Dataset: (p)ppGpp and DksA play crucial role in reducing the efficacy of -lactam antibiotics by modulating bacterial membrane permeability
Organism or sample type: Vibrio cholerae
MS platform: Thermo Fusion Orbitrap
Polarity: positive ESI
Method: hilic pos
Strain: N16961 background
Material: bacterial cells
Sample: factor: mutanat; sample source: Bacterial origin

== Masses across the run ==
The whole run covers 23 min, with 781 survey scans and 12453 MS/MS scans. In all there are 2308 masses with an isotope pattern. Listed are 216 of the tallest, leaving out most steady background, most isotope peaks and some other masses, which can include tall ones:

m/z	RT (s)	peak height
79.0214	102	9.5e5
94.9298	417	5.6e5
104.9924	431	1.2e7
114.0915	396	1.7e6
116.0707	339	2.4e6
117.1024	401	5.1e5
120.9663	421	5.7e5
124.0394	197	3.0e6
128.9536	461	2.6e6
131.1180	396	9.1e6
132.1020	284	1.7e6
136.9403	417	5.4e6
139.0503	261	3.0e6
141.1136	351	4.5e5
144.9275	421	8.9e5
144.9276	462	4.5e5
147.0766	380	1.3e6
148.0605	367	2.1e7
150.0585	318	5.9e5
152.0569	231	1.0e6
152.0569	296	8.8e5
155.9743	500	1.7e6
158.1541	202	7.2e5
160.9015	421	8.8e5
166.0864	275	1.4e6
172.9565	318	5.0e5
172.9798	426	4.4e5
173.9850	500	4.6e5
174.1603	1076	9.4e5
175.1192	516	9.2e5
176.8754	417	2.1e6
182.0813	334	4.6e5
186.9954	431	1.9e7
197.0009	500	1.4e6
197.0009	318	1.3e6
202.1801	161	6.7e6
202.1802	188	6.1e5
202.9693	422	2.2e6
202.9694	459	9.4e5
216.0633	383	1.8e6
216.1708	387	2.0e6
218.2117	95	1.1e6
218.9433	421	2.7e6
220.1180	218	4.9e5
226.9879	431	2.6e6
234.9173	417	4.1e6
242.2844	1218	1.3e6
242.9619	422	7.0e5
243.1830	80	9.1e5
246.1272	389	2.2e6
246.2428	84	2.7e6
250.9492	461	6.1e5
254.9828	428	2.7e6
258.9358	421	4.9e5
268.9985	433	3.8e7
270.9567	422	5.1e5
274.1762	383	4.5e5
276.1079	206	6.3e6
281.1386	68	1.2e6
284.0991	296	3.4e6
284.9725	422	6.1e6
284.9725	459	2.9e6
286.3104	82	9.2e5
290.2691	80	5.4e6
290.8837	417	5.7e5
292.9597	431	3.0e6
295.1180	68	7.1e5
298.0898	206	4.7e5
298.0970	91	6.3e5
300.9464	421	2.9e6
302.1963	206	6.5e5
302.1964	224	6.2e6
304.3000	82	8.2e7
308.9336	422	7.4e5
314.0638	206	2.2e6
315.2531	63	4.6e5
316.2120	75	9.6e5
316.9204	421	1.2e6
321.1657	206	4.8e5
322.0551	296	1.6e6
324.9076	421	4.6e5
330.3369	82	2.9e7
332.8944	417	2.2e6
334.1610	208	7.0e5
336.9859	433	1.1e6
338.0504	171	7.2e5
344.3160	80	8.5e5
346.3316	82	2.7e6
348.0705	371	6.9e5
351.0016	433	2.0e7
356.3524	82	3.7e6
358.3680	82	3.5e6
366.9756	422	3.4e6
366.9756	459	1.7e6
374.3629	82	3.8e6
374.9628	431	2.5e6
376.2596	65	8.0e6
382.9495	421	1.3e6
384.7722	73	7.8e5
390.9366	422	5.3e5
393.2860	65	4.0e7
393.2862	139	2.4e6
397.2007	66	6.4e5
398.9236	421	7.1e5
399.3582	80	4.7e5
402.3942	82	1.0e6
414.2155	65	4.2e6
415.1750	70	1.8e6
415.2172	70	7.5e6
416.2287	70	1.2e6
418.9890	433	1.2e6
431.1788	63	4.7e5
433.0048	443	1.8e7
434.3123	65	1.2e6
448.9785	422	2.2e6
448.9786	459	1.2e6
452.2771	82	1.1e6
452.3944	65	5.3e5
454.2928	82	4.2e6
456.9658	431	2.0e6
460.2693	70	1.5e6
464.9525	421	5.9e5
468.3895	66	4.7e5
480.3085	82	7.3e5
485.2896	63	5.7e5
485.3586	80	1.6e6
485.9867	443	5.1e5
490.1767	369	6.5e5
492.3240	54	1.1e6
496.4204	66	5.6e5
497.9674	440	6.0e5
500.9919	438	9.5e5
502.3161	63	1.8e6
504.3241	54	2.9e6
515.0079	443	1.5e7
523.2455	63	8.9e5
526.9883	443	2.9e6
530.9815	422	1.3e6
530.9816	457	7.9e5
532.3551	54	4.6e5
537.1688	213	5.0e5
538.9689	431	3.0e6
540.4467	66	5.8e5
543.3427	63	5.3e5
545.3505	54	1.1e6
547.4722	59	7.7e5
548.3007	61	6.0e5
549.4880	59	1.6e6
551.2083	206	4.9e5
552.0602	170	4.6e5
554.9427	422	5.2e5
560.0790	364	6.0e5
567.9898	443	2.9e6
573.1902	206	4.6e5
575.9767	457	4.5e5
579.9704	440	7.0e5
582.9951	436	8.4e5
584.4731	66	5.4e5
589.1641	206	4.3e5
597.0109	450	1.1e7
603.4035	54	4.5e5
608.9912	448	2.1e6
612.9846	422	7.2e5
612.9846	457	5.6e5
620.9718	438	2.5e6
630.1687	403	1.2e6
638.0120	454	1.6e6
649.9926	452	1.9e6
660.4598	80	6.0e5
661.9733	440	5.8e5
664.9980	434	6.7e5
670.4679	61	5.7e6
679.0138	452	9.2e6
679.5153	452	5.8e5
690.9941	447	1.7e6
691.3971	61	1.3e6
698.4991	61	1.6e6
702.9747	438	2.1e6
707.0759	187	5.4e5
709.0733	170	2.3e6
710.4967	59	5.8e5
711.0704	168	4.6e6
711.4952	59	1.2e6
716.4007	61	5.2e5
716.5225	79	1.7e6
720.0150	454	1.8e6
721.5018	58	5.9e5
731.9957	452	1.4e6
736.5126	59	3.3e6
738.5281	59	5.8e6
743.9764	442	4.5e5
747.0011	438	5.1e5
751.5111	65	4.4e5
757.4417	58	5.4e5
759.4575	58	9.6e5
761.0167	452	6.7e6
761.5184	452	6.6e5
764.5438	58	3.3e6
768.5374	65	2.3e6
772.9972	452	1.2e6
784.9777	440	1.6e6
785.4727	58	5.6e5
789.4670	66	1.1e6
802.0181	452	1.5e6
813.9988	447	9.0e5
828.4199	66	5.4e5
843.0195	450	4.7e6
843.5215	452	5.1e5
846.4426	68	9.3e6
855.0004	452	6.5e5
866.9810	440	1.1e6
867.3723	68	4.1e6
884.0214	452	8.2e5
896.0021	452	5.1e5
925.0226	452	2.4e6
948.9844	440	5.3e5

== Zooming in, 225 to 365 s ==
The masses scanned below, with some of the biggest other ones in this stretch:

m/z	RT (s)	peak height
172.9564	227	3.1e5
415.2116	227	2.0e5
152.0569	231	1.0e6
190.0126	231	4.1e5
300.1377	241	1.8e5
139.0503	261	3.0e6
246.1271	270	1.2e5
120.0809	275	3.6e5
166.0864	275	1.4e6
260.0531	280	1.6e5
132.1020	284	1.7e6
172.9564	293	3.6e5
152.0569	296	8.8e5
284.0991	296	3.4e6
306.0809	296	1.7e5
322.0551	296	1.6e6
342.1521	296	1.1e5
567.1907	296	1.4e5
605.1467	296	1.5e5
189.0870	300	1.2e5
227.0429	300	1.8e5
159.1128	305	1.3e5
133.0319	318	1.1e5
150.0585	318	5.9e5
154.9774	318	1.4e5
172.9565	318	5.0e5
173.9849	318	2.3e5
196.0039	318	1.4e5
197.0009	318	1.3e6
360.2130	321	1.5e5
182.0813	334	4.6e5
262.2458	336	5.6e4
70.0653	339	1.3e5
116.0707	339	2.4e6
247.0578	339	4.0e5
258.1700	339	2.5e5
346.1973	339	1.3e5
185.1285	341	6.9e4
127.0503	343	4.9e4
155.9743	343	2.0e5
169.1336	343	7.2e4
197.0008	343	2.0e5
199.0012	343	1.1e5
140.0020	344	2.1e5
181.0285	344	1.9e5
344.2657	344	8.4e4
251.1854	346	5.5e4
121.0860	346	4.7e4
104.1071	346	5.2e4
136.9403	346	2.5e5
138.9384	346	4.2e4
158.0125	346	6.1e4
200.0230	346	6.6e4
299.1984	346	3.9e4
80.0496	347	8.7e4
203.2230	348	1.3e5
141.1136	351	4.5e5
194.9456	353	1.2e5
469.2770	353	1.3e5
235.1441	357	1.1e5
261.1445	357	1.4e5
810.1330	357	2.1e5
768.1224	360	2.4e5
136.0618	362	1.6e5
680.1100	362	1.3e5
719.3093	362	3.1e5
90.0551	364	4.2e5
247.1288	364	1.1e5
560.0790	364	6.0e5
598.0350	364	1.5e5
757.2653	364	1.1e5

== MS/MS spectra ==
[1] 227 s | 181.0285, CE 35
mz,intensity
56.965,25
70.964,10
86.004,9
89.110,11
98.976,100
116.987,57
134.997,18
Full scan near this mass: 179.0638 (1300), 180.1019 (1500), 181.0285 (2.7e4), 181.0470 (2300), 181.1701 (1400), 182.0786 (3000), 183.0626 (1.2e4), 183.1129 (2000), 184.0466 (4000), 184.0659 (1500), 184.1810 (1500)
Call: Reads as inorganic or metal-containing ion. Confidence 0.80.

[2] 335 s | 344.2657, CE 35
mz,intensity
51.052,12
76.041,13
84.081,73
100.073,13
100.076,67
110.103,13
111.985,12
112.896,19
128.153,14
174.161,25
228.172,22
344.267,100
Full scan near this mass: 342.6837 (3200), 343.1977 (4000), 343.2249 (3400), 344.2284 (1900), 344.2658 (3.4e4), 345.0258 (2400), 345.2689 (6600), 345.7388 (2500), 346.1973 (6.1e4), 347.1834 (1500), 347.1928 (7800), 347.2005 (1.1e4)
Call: Unknown.

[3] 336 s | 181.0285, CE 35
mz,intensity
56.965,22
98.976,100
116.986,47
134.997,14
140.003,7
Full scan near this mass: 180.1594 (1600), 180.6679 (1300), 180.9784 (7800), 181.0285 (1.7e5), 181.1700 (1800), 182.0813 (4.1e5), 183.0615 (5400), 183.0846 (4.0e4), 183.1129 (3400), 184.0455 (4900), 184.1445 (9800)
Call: Reads as inorganic or metal-containing ion. Confidence 0.80.

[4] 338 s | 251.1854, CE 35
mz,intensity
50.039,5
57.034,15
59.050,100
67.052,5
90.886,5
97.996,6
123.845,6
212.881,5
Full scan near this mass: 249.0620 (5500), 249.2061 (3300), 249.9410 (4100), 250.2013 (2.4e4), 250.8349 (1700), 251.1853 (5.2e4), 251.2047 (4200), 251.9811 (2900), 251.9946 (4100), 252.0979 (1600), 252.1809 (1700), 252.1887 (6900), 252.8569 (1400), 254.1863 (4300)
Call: Tentatively Tetrapropylene glycol, CC(O)COC(C)COC(C)COC(C)CO (C12H26O5, [M+H]+). Confidence 0.65. Class: Organooxygen compounds.
Possible structures for C12H26O5 [M+H]+ (probability): Tetrapropylene glycol, CC(O)COC(C)COC(C)COC(C)CO (0.65); CC(O)COC(C)COCC(C)OCC(C)O (0.04); other (0.31)
Annotated peaks: 59.050 = C3H7O+; 57.034 = C3H5O+

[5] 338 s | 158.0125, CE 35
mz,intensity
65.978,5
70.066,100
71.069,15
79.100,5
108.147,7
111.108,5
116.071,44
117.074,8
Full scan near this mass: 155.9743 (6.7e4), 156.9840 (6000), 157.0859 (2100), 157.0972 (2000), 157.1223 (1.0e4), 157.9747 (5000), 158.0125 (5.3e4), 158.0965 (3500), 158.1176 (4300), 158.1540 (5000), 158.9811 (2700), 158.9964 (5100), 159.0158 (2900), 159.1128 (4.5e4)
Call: Unknown.

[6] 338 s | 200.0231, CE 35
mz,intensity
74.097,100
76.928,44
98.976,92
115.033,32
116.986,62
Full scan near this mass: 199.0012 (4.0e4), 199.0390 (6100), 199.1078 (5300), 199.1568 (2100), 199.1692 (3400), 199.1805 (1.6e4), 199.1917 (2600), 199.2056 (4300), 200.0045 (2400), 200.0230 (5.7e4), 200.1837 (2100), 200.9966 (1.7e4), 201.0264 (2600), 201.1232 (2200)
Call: Reads as inorganic or metal-containing ion. Confidence 0.80.

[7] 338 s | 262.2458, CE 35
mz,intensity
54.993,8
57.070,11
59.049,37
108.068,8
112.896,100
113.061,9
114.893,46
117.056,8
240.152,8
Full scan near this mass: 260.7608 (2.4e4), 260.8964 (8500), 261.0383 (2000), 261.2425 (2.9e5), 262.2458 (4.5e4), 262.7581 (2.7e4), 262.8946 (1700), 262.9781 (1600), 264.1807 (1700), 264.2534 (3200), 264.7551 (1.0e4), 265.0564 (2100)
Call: The ion is C15H33O3+. What was isolated is the M+1 isotope of that ion.

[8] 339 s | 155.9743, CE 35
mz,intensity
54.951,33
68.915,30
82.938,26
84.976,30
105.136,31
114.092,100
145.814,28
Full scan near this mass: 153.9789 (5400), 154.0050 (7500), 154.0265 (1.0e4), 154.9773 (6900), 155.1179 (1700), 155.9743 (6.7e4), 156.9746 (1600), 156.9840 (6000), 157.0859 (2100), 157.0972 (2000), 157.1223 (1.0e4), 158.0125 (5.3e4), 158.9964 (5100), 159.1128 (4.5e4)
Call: Reads as inorganic or metal-containing ion. Confidence 0.65.

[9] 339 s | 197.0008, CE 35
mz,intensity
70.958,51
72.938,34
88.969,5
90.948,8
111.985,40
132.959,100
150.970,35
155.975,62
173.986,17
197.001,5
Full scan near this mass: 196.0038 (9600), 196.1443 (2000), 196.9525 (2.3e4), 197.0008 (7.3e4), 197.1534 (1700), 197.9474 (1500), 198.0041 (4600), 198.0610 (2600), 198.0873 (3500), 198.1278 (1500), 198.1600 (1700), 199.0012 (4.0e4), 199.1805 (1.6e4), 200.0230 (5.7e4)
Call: Reads as inorganic or metal-containing ion. Confidence 0.80.

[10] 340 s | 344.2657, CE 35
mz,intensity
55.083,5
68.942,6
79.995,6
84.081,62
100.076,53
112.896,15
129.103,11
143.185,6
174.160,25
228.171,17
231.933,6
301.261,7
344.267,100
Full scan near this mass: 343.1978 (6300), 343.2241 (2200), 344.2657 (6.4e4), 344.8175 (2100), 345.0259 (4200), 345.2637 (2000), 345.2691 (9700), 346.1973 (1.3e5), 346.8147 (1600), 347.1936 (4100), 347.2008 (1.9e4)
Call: Losses from the precursor: HNCO to 301.261.

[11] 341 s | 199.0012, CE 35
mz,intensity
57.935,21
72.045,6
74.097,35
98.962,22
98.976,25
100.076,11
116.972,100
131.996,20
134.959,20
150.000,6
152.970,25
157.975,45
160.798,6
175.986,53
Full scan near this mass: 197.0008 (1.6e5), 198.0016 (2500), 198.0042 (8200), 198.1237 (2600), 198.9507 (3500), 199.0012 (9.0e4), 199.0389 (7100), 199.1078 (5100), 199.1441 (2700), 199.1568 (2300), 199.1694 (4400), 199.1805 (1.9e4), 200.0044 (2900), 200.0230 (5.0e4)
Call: Reads as inorganic or metal-containing ion. Confidence 0.80.

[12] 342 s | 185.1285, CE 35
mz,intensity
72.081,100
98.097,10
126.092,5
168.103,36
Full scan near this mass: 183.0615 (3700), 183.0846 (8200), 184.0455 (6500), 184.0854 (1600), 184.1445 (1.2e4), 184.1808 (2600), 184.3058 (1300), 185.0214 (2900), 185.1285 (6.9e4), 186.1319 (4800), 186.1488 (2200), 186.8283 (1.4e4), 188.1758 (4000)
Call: The ion is C9H17N2O2+. Confidence 1.00.
Annotated peaks: 168.103 = C9H14NO2+ loss of NH3; 126.092 = C7H12NO+ loss of C2H5NO; 98.097 = C6H12N+ loss of C3H5NO2; 72.081 = C4H10N+

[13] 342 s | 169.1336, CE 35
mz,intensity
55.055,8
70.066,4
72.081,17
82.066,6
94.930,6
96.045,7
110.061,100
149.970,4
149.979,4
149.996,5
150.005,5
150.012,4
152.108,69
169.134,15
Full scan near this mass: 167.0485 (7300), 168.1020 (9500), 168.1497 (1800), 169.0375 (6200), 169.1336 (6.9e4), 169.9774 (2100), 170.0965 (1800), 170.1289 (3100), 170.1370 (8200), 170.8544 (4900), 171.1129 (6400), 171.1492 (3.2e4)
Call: The ion is C9H17N2O+. Confidence 1.00.
Annotated peaks: 169.134 = precursor; 152.108 = C9H14NO+ loss of NH3; 110.061 = C6H8NO+ loss of C3H9N; 96.045 = C5H6NO+ loss of C4H11N; 82.066 = C5H8N+ loss of C4H9NO; 72.081 = C4H10N+ loss of C5H7NO; 70.066 = C4H8N+ loss of C5H9NO; 55.055 = C4H7+

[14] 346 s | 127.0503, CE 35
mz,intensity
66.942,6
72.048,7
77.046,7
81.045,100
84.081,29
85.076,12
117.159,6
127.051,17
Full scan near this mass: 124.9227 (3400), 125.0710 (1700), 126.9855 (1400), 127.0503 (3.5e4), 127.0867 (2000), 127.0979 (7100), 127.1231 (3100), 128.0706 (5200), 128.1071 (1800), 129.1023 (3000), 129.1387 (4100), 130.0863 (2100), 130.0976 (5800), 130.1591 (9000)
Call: C5H7N2O2+; most likely C5H6N2O2 as [M+H]+. No structure assigned. Confidence 0.91.
Possible structures for C5H6N2O2 [M+H]+ (probability): 4-imidazoleacetic acid, O=C(O)Cc1cnc[nH]1 (0.15); 1-Imidazoleacetic acid, O=C(O)Cn1ccnc1 (0.10); other (0.75)
Annotated peaks: 127.051 = precursor; 81.045 = C4H5N2+ loss of CH2O2

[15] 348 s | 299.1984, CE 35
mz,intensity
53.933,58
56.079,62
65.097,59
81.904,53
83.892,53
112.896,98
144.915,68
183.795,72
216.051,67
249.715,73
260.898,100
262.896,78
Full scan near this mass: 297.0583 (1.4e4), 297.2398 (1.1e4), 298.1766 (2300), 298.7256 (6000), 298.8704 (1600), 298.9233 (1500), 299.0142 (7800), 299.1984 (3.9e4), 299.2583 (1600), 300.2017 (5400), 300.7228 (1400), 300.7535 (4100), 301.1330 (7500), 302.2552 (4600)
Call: The ion is C15H32KO3+. This ion alone may not settle the call. Much of the strong signal is not assigned to this ion.

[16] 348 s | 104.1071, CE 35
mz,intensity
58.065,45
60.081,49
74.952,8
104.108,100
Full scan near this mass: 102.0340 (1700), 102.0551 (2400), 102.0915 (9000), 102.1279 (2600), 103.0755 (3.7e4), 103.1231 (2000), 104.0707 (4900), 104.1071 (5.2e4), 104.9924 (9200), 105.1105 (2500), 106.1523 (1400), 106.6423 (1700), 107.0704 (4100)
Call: The ion is C5H14NO+. Confidence 1.00. Class: Organonitrogen compounds.
Annotated peaks: 104.108 = precursor; 60.081 = C3H10N+ loss of C2H4O; 58.065 = C3H8N+ loss of C2H6O

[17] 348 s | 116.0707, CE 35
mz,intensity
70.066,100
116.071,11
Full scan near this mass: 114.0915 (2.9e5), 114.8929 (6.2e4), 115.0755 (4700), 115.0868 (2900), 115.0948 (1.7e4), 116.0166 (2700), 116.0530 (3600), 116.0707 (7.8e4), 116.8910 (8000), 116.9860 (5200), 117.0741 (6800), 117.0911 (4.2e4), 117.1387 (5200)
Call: C5H10NO2+; most likely C5H9NO2 as [M+H]+. No structure assigned. Confidence 0.79. Class: Carboxylic acids and derivatives.
Possible structures for C5H9NO2 [M+H]+ (probability): Proline, O=C(O)C1CCCN1 (0.37); Allylglycine, C=CCC(N)C(=O)O (0.04); other (0.59)
Annotated peaks: 116.071 = precursor; 70.066 = C4H8N+ loss of CH2O2

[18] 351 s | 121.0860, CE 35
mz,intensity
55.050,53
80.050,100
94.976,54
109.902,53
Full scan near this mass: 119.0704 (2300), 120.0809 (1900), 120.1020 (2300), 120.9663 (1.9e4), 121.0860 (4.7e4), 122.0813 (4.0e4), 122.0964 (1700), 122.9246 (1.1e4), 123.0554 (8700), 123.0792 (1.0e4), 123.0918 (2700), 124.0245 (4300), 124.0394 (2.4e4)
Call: Ion formula probably C5H13O3+. Much of the strong signal is not assigned to this ion.

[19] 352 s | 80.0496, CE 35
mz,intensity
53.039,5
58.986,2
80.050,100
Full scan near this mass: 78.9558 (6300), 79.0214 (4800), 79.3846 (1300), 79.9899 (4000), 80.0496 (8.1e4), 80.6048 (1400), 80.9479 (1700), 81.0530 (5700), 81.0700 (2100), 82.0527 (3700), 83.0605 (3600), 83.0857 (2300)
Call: The ion is C5H6N+. This scan alone may not settle the call. Confidence 0.97.
Annotated peaks: 80.050 = precursor; 53.039 = C4H5+ loss of HCN

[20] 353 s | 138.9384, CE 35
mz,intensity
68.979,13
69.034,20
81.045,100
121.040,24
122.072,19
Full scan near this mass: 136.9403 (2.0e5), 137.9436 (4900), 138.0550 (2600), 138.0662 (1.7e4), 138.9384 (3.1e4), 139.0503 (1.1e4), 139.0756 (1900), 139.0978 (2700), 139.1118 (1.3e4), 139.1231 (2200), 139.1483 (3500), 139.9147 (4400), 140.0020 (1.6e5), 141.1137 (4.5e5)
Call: Ion formula probably C4HClNaS+. Much of the strong signal is not assigned to this ion. The spectrum may be mixed.

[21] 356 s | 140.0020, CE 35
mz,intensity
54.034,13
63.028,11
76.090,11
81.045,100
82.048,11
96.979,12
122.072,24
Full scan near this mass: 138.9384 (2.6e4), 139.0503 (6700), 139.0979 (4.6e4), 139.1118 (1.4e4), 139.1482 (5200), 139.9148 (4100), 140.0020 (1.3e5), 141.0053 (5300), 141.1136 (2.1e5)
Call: No confident match or formula.

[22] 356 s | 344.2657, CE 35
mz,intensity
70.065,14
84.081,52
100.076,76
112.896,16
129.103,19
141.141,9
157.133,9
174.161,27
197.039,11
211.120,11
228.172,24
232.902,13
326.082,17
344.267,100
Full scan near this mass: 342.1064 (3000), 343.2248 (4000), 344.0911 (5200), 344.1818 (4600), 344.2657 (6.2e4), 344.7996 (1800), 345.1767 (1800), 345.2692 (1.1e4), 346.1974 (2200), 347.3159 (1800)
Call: Unassigned.

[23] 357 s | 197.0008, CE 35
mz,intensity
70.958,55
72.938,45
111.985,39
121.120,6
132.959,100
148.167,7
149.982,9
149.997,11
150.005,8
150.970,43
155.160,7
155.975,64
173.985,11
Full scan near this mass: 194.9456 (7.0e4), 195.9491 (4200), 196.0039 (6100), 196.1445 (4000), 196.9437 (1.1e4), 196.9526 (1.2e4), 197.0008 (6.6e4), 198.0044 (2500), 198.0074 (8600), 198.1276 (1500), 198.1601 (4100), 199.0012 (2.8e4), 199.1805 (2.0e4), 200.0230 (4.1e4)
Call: Reads as inorganic or metal-containing ion. Confidence 0.80.

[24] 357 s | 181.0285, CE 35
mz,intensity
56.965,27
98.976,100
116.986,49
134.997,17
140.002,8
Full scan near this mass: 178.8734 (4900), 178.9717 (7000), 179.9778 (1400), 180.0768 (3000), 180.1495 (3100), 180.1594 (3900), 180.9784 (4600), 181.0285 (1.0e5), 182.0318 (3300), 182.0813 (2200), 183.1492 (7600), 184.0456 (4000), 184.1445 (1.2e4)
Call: Reads as inorganic or metal-containing ion. Confidence 0.80.

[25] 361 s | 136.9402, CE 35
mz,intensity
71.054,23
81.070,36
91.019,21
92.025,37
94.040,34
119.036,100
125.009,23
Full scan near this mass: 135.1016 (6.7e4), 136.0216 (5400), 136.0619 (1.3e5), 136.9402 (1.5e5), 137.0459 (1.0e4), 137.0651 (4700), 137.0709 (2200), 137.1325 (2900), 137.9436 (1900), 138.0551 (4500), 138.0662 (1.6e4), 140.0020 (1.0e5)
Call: Unknown.

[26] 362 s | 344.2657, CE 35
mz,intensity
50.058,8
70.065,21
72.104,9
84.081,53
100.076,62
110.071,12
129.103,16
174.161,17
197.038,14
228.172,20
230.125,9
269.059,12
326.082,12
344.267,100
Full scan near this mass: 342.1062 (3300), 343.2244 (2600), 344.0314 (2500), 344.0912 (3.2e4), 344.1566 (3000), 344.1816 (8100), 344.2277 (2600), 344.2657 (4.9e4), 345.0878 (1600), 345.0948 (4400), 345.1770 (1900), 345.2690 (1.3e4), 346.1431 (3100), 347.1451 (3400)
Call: No confident match or formula.

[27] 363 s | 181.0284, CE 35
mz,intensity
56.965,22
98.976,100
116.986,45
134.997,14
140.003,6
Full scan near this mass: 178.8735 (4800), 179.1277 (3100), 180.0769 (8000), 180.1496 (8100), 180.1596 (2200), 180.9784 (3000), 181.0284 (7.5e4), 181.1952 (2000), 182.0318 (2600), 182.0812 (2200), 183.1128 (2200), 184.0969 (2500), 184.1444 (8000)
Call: Reads as inorganic or metal-containing ion. Confidence 0.80.

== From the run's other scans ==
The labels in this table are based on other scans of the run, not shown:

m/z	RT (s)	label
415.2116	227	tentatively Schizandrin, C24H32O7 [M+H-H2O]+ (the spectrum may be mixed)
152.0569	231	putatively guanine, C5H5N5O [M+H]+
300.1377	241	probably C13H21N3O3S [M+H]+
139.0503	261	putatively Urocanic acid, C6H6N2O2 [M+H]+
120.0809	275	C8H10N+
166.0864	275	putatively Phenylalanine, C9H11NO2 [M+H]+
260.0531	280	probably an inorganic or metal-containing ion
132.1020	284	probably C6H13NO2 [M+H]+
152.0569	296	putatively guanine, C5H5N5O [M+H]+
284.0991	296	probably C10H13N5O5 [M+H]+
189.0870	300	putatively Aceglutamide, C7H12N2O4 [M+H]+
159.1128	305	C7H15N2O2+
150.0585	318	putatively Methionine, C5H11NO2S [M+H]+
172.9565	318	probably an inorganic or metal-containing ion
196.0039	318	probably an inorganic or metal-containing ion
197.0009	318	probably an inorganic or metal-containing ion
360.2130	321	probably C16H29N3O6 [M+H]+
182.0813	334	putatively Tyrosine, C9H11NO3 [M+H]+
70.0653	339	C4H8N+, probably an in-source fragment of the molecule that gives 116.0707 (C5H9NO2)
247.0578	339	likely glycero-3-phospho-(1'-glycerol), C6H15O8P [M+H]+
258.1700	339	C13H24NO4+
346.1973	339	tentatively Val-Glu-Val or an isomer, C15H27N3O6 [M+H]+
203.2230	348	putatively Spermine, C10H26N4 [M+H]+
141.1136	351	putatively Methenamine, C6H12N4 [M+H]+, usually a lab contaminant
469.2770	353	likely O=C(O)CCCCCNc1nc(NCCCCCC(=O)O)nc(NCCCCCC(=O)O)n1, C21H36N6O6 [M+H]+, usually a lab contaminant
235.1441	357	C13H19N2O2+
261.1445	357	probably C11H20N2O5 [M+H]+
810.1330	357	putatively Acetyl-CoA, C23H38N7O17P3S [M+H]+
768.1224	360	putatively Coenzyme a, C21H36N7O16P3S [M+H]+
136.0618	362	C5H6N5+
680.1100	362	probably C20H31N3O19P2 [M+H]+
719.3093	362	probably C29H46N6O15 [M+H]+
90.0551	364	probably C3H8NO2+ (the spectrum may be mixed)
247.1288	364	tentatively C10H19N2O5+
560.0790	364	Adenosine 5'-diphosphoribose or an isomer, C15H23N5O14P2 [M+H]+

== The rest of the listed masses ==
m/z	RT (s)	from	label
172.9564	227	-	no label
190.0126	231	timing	probably [M+K]+ of the molecule that gives 152.0569 (putatively guanine)
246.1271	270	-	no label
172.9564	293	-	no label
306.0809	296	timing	probably [M+Na]+ of the molecule that gives 284.0991 (C10H13N5O5)
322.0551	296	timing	probably [M+K]+ of the molecule that gives 284.0991 (C10H13N5O5)
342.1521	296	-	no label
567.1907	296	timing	probably [2M+H]+ of the molecule that gives 284.0991 (C10H13N5O5)
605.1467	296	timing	probably [2M+K]+ of the molecule that gives 284.0991 (C10H13N5O5)
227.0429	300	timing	probably [M+K]+ of the molecule that gives 189.0870 (putatively Aceglutamide)
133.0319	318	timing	probably [M+H-NH3]+ of the molecule that gives 150.0585 (putatively Methionine)
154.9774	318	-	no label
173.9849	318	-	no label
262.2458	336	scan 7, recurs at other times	perhaps an isotope peak of C15H33O3+ (perhaps background, or a peak's tail)
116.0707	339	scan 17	probably C5H9NO2 [M+H]+
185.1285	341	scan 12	C9H17N2O2+
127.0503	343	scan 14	probably C5H6N2O2 [M+H]+
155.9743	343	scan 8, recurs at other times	probably an inorganic or metal-containing ion (perhaps background, or a peak's tail)
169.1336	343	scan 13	C9H17N2O+
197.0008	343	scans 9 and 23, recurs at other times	probably an inorganic or metal-containing ion (perhaps background, or a peak's tail)
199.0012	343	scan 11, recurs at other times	probably an inorganic or metal-containing ion (perhaps background, or a peak's tail)
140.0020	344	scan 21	no label
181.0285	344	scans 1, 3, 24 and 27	probably an inorganic or metal-containing ion
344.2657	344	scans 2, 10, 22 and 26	no label
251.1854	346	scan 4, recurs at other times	tentatively Tetrapropylene glycol, C12H26O5 [M+H]+, usually a lab contaminant (perhaps background, or a peak's tail)
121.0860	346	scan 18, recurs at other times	tentatively C5H13O3+ (the spectrum may be mixed) (perhaps background, or a peak's tail)
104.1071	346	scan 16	C5H14NO+
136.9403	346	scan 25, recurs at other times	no label (perhaps background, or a peak's tail)
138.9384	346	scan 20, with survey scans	probably an isotope peak of 136.9403, and not the ion that its scan alone suggests
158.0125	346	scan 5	no label
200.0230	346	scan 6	probably an inorganic or metal-containing ion
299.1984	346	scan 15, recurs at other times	probably C15H32KO3+ (the spectrum may be mixed) (perhaps background, or a peak's tail)
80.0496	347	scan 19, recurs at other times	probably C5H6N+ (perhaps background, or a peak's tail)
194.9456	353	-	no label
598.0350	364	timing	probably [M+K]+ of the molecule that gives 560.0790 (Adenosine 5'-diphosphoribose or an isomer)
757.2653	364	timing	probably [M+K]+ of the molecule that gives 719.3093 (C29H46N6O15)

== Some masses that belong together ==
- At 231 s, 2 masses probably come from one molecule, putatively guanine (C5H5N5O): 152.0569 [M+H]+ and 190.0126 [M+K]+.
- At 296 s, 5 masses probably come from one molecule, C10H13N5O5: 284.0991 [M+H]+, 306.0809 [M+Na]+, 322.0551 [M+K]+, 567.1907 [2M+H]+ and 605.1467 [2M+K]+.
- At 300 s, 2 masses probably come from one molecule, putatively Aceglutamide (C7H12N2O4): 189.0870 [M+H]+ and 227.0429 [M+K]+.
- At 318 s, 2 masses probably come from one molecule, putatively Methionine (C5H11NO2S): 150.0585 [M+H]+ and 133.0319 [M+H-NH3]+.
- At 339 s, 2 masses probably come from one molecule, C5H9NO2: 116.0707 [M+H]+ and 70.0653 fragment.
- At 362 s, 2 masses probably come from one molecule, C29H46N6O15: 719.3093 [M+H]+ and 757.2653 [M+K]+.
- At 364 s, 2 masses probably come from one molecule, Adenosine 5'-diphosphoribose or an isomer (C15H23N5O14P2): 560.0790 [M+H]+ and 598.0350 [M+K]+.